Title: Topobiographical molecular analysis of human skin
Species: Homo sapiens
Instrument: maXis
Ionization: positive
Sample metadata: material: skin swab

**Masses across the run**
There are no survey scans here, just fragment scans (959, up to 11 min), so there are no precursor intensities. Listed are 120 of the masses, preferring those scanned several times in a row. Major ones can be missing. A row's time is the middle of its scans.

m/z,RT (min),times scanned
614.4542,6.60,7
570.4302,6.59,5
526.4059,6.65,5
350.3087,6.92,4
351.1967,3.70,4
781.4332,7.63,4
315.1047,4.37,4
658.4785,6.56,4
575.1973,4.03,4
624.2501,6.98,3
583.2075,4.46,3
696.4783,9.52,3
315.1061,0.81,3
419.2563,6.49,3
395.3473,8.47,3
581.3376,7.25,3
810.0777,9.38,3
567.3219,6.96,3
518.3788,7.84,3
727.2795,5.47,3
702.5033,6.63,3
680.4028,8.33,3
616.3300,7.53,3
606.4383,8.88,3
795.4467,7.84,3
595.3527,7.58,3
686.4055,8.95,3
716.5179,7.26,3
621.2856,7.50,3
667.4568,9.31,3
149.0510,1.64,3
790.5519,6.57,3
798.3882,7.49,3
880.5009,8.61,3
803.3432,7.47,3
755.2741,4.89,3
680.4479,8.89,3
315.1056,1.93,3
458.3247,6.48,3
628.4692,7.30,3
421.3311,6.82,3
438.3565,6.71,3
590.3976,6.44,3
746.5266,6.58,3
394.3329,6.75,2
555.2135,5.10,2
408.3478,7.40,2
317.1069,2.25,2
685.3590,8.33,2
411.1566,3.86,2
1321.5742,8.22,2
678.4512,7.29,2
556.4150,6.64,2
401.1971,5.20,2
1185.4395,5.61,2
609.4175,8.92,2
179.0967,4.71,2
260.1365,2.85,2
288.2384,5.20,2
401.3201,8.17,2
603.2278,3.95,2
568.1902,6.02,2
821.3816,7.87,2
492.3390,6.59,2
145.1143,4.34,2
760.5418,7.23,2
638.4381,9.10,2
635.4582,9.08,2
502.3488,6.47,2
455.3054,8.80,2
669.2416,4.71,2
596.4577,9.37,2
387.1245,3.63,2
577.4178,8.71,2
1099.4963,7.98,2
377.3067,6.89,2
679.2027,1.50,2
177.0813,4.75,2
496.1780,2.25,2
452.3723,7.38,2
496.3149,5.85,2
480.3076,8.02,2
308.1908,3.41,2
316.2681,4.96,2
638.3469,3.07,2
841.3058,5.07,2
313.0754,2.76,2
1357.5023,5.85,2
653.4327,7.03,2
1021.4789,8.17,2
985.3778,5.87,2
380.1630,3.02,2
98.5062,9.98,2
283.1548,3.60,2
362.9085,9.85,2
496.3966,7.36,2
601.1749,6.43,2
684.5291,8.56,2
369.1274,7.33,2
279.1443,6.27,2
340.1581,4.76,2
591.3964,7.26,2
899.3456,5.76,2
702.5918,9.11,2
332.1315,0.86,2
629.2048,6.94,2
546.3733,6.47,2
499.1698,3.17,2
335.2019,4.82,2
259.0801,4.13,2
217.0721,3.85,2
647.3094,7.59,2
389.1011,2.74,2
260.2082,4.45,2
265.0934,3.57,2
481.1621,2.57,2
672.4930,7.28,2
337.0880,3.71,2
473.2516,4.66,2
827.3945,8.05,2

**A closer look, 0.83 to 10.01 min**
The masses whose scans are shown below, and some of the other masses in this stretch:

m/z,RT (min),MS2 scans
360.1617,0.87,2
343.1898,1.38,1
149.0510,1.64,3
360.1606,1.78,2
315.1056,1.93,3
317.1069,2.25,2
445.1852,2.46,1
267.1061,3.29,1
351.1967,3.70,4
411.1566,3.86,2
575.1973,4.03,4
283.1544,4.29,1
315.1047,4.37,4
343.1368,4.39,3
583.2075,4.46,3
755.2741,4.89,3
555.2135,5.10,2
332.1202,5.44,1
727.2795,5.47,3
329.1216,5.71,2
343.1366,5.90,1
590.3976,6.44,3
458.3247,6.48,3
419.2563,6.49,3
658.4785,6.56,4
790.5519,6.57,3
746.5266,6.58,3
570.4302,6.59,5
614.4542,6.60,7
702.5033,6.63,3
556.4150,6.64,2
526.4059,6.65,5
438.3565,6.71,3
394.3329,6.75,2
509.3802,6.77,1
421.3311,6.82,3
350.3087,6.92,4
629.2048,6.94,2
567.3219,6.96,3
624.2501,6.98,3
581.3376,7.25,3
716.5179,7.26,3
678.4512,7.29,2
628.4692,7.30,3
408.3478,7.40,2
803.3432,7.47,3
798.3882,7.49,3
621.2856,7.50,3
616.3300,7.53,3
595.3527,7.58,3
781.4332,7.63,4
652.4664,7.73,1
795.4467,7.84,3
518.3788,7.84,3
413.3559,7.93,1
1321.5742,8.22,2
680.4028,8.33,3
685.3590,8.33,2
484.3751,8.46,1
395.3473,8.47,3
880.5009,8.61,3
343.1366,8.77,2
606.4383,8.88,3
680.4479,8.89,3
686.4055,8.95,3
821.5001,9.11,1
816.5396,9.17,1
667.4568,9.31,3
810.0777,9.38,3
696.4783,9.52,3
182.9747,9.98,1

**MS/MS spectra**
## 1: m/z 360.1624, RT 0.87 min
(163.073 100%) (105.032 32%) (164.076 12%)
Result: Ion formula probably C16H26NO8+. This scan alone may not settle the call. Confidence 0.69.
Assigned peaks: 105.032 C7H5O+ | 163.073 C10H11O2+

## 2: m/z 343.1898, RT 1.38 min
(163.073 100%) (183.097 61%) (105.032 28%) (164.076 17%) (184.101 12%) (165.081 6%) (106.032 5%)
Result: Ion formula probably C21H27O4+. Confidence 0.88.
Assigned peaks: 105.032 C7H5O+ | 163.073 C10H11O2+

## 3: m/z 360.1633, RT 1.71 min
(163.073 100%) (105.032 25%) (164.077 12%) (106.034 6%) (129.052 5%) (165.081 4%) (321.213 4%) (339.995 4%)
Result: Ion C16H26NO8+, likely [M+NH4]+ of C16H22O8; structure open. This scan alone may not settle the call. Confidence 0.74.
Assigned peaks: 105.032 C7H5O+ | 129.052 C6H9O3+ | 163.073 C10H11O2+

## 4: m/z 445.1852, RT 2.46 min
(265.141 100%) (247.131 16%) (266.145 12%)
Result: Ion formula probably C22H30NaO8+. This scan alone may not settle the call. Confidence 0.61.

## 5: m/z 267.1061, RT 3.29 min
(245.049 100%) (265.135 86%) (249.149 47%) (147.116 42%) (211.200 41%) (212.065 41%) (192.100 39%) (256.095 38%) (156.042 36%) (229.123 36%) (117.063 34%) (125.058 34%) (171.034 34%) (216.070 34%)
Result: Ion formula probably C11H15N4O4+. The call may need more than this one scan.

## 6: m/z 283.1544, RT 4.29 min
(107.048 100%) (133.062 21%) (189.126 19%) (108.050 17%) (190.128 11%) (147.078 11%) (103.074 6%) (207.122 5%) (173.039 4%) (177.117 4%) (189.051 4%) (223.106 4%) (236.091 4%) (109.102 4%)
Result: Ion formula probably C15H23O5+. Confidence 0.61.
Assigned peaks: 103.074 C5H11O2+ | 107.048 C7H7O+ | 109.102 C8H13+ | 147.078 C10H11O+ | 189.126 C13H17O+ (loss of C2H6O4) | 207.122 C9H19O5+ (loss of C6H4)

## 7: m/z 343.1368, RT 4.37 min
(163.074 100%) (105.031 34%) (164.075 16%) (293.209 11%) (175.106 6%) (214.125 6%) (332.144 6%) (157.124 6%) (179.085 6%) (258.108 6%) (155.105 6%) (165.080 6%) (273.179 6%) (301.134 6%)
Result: Ion formula probably C16H23O8+. This ion alone may not settle the call. Confidence 0.70.
Assigned peaks: 105.031 C7H5O+ | 155.105 C9H15O2+ | 163.074 C10H11O2+ | 179.085 C14H11+

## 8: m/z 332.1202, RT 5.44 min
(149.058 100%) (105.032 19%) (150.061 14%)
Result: Tentatively Sapanisertib, CC(C)n1nc(-c2ccc3oc(N)nc3c2)c2c(N)ncnc21 (C15H15N7O, [M+Na]+). This scan alone may not settle the call. Confidence 0.51.
Chance of each structure for C15H15N7O [M+Na]+: Sapanisertib, CC(C)n1nc(-c2ccc3oc(N)nc3c2)c2c(N)ncnc21, p=0.51 | other, p=0.49

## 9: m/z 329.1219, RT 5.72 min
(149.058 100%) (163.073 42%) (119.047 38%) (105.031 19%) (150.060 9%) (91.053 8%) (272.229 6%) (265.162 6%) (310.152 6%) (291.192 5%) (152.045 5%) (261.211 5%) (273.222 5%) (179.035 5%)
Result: Ion formula probably C16H17N4O4+. Confidence 0.54.
Assigned peaks: 91.053 C7H7+ | 152.045 C6H6N3O2+ | 163.073 C10H11O2+

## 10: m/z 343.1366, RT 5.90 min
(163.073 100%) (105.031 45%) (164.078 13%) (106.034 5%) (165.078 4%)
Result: Ion formula probably C16H23O8+. Confidence 0.65.
Assigned peaks: 105.031 C7H5O+ | 163.073 C10H11O2+
Chance of each structure for C16H22O8 [M+H]+: O=C(OCCCOC1OC(CO)C(O)C(O)C1O)c1ccccc1 (in silico), p=0.10 | other, p=0.90

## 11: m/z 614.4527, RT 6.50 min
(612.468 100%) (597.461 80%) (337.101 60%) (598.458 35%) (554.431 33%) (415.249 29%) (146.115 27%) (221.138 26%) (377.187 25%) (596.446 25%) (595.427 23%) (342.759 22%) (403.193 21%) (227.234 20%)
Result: Ion formula probably C30H64NO11+. This scan alone may not settle the call.

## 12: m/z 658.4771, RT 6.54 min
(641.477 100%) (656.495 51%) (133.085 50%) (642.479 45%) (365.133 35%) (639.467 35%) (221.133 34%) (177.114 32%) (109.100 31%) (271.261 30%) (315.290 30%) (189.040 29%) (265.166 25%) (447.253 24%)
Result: Ion formula probably C32H68NO12+. The call may need more than this one scan.

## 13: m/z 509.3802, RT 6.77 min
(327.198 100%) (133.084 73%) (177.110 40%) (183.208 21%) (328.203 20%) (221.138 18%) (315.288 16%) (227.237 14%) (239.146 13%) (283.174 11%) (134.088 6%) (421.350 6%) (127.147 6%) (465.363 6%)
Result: Ion formula probably C30H53O6+. This scan alone may not settle the call. Confidence 0.78.
Assigned peaks: 127.147 C9H19+ | 183.208 C13H27+ | 227.237 C15H31O+ | 239.146 C10H23O6+ | 315.288 C19H39O3+ | 421.350 C23H49O6+ (loss of C7H4)

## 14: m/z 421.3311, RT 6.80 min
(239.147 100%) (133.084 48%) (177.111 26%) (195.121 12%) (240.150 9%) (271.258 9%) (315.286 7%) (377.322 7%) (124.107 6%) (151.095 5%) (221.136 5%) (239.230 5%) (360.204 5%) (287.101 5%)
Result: Ion formula probably C26H45O4+. This scan alone may not settle the call. Some main peaks are unassigned, so the spectrum may be mixed.

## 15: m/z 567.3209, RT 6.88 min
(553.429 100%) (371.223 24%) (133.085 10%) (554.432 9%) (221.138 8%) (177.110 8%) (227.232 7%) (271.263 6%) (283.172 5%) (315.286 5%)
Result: Ion formula probably C25H52NaO10S+. This scan alone may not settle the call. Some main peaks are unassigned, so the spectrum may be mixed.

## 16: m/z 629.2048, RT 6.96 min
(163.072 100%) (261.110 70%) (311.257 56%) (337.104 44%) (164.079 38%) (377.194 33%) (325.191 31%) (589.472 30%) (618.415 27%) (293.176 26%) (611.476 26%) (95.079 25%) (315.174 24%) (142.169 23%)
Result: Ion formula probably C26H38NaO16+. This ion alone may not settle the call. Confidence 0.76.
Assigned peaks: 163.072 C8H12NaO2+ | 293.176 C17H25O4+

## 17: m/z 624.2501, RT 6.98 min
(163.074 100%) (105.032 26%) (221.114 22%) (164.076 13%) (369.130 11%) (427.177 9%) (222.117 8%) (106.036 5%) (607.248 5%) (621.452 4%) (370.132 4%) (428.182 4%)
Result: Ion formula probably C26H42NO16+. This scan alone may not settle the call. Confidence 0.78.
Assigned peaks: 105.032 C7H5O+ | 163.074 C10H11O2+ | 221.114 C13H17O3+

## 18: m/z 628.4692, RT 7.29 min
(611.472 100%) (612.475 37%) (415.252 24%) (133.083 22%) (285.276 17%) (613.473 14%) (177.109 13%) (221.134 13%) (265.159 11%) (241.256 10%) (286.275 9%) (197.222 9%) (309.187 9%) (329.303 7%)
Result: Ion formula probably C34H66N3O5S+. Confidence 0.50.
Assigned peaks: 221.134 C14H21S+ | 285.276 C18H37O2+ | 286.275 C17H36NO2+ | 329.303 C20H41O3+ | 415.252 C22H39O5S+
Chance of each structure for C34H65N3O5S [M+H]+: Squalamine, CC(C)C(CCC(C)C1CCC2C3C(O)CC4CC(NCCCNCCCCN)CCC4(C)C3CCC12C)OS(=O)(=O)O, p=0.35 | other, p=0.65

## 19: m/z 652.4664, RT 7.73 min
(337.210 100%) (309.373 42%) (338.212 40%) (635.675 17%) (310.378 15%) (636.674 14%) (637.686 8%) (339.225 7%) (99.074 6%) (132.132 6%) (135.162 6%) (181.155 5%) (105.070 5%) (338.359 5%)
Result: Ion formula probably C35H68NNaO6P+. This ion alone may not settle the call.

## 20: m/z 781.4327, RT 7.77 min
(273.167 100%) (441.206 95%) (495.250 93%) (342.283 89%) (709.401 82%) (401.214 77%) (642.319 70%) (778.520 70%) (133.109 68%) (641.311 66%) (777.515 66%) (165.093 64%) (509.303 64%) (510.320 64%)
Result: Ion C39H66NaO14+, likely [M+Na]+ of C39H66O14; structure open. This ion alone may not settle the call. Confidence 0.84.
Assigned peaks: 495.250 C24H40NaO9+ | 709.401 C36H62NaO12+ (loss of C3H4O2)

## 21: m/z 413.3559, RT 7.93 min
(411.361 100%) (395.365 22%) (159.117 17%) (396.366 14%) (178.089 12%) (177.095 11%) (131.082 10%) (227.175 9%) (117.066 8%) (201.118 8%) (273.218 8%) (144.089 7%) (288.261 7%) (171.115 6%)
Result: Ion formula probably C27H45N2O+. This scan alone may not settle the call. Some main peaks are unassigned, so the spectrum may be mixed.

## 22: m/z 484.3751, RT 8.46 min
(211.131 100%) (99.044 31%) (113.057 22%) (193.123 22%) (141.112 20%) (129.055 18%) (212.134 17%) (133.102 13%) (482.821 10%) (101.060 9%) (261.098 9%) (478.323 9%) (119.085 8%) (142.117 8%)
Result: Ion formula probably C29H51NNaO3+. This ion alone may not settle the call. Confidence 0.66.
Assigned peaks: 99.044 C5H7O2+ | 101.060 C5H9O2+ | 119.085 C9H11+ | 129.055 C6H9O3+ | 133.102 C10H13+ | 193.123 C12H17O2+

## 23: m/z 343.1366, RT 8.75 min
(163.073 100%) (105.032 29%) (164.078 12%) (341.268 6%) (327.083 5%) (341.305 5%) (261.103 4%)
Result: Ion C16H23O8+, likely [M+H]+ of C16H22O8; structure open. This scan alone may not settle the call. Confidence 0.71.
Assigned peaks: 105.032 C7H5O+ | 163.073 C10H11O2+

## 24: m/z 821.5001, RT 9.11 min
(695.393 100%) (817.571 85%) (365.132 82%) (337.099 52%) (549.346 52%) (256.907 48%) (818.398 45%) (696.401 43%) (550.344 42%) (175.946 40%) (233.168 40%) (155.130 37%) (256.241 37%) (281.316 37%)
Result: Ion formula probably C43H74NaO13+. This ion alone may not settle the call.

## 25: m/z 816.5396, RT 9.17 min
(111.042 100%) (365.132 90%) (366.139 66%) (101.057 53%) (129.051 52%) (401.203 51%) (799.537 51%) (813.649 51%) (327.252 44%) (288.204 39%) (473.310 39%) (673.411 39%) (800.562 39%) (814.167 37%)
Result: Ion formula probably C43H78NO13+. This scan alone may not settle the call. Confidence 0.73.
Assigned peaks: 111.042 C6H7O2+ | 327.252 C19H35O4+ | 366.139 C14H24NO10+ | 473.310 C25H45O8+ | 673.411 C35H61O12+

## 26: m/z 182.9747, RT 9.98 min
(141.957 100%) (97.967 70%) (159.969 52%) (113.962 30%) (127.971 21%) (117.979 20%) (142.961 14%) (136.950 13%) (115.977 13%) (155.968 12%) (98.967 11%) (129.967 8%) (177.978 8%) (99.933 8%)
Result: Likely inorganic or metal-containing ion. Confidence 0.80.

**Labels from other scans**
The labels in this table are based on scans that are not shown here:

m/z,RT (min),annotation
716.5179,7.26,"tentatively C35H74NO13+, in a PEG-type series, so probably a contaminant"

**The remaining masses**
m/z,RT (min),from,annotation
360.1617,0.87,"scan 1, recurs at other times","tentatively C16H26NO8+ (perhaps background, or a peak's tail)"
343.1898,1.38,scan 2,tentatively C21H27O4+
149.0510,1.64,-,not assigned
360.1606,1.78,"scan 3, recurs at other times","probably C16H22O8 [M+NH4]+ (perhaps background, or a peak's tail)"
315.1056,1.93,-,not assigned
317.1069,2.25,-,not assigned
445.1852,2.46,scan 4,tentatively C22H30NaO8+
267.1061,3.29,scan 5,tentatively C11H15N4O4+
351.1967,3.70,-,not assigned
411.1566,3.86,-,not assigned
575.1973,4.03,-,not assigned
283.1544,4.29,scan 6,tentatively C15H23O5+
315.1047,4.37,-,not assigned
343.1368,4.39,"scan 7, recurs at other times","tentatively C16H23O8+ (perhaps background, or a peak's tail)"
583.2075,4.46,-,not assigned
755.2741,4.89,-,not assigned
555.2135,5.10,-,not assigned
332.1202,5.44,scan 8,"tentatively Sapanisertib, C15H15N7O [M+Na]+"
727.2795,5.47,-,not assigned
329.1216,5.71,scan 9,tentatively C16H17N4O4+
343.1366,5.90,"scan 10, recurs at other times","tentatively C16H23O8+ (perhaps background, or a peak's tail)"
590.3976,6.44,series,"likely an ethoxylated polymer, one of a series with steps of C2H4O"
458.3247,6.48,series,"likely an ethoxylated polymer, one of a series with steps of C2H4O"
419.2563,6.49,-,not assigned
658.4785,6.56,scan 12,"tentatively C32H68NO12+, in a PEG-type series, so probably a contaminant"
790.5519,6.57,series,"likely an ethoxylated polymer, one of a series with steps of C2H4O"
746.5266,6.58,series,"likely an ethoxylated polymer, one of a series with steps of C2H4O"
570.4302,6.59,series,"likely an ethoxylated polymer, one of a series with steps of C2H4O"
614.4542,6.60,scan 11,"tentatively C30H64NO11+, in a PEG-type series, so probably a contaminant"
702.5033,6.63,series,"likely an ethoxylated polymer, one of a series with steps of C2H4O"
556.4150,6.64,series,"likely an ethoxylated polymer, one of a series with steps of C2H4O"
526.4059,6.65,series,"likely an ethoxylated polymer, one of a series with steps of C2H4O"
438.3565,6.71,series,"likely an ethoxylated polymer, one of a series with steps of C2H4O"
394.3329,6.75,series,"likely an ethoxylated polymer, one of a series with steps of C2H4O"
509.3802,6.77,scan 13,"tentatively C30H53O6+, in a PEG-type series, so probably a contaminant"
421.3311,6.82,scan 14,"tentatively C26H45O4+ (the spectrum may be mixed), in a PEG-type series, so probably a contaminant"
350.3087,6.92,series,"likely an ethoxylated polymer, one of a series with steps of C2H4O"
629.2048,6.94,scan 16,tentatively C26H38NaO16+
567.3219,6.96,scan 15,tentatively C25H52NaO10S+ (the spectrum may be mixed)
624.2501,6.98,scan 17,tentatively C26H42NO16+
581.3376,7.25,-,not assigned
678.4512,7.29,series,"likely an ethoxylated polymer, one of a series with steps of C2H4O"
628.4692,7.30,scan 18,tentatively C34H66N3O5S+
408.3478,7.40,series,"likely an ethoxylated polymer, one of a series with steps of C2H4O"
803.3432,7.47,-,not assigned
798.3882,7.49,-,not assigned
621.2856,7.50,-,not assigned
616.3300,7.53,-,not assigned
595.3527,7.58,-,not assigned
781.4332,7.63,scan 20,probably C39H66O14 [M+Na]+
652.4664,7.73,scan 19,tentatively C35H68NNaO6P+
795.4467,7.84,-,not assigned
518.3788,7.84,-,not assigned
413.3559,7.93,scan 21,tentatively C27H45N2O+ (the spectrum may be mixed)
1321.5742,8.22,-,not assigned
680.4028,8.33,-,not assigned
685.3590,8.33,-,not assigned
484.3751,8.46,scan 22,tentatively C29H51NNaO3+
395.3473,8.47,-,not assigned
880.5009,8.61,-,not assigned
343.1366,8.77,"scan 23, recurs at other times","probably C16H22O8 [M+H]+ (perhaps background, or a peak's tail)"
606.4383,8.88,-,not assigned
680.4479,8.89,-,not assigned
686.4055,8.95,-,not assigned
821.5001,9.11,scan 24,tentatively C43H74NaO13+
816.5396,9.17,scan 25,tentatively C43H78NO13+
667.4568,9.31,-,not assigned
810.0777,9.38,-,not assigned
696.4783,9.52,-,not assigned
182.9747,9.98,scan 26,probably an inorganic or metal-containing ion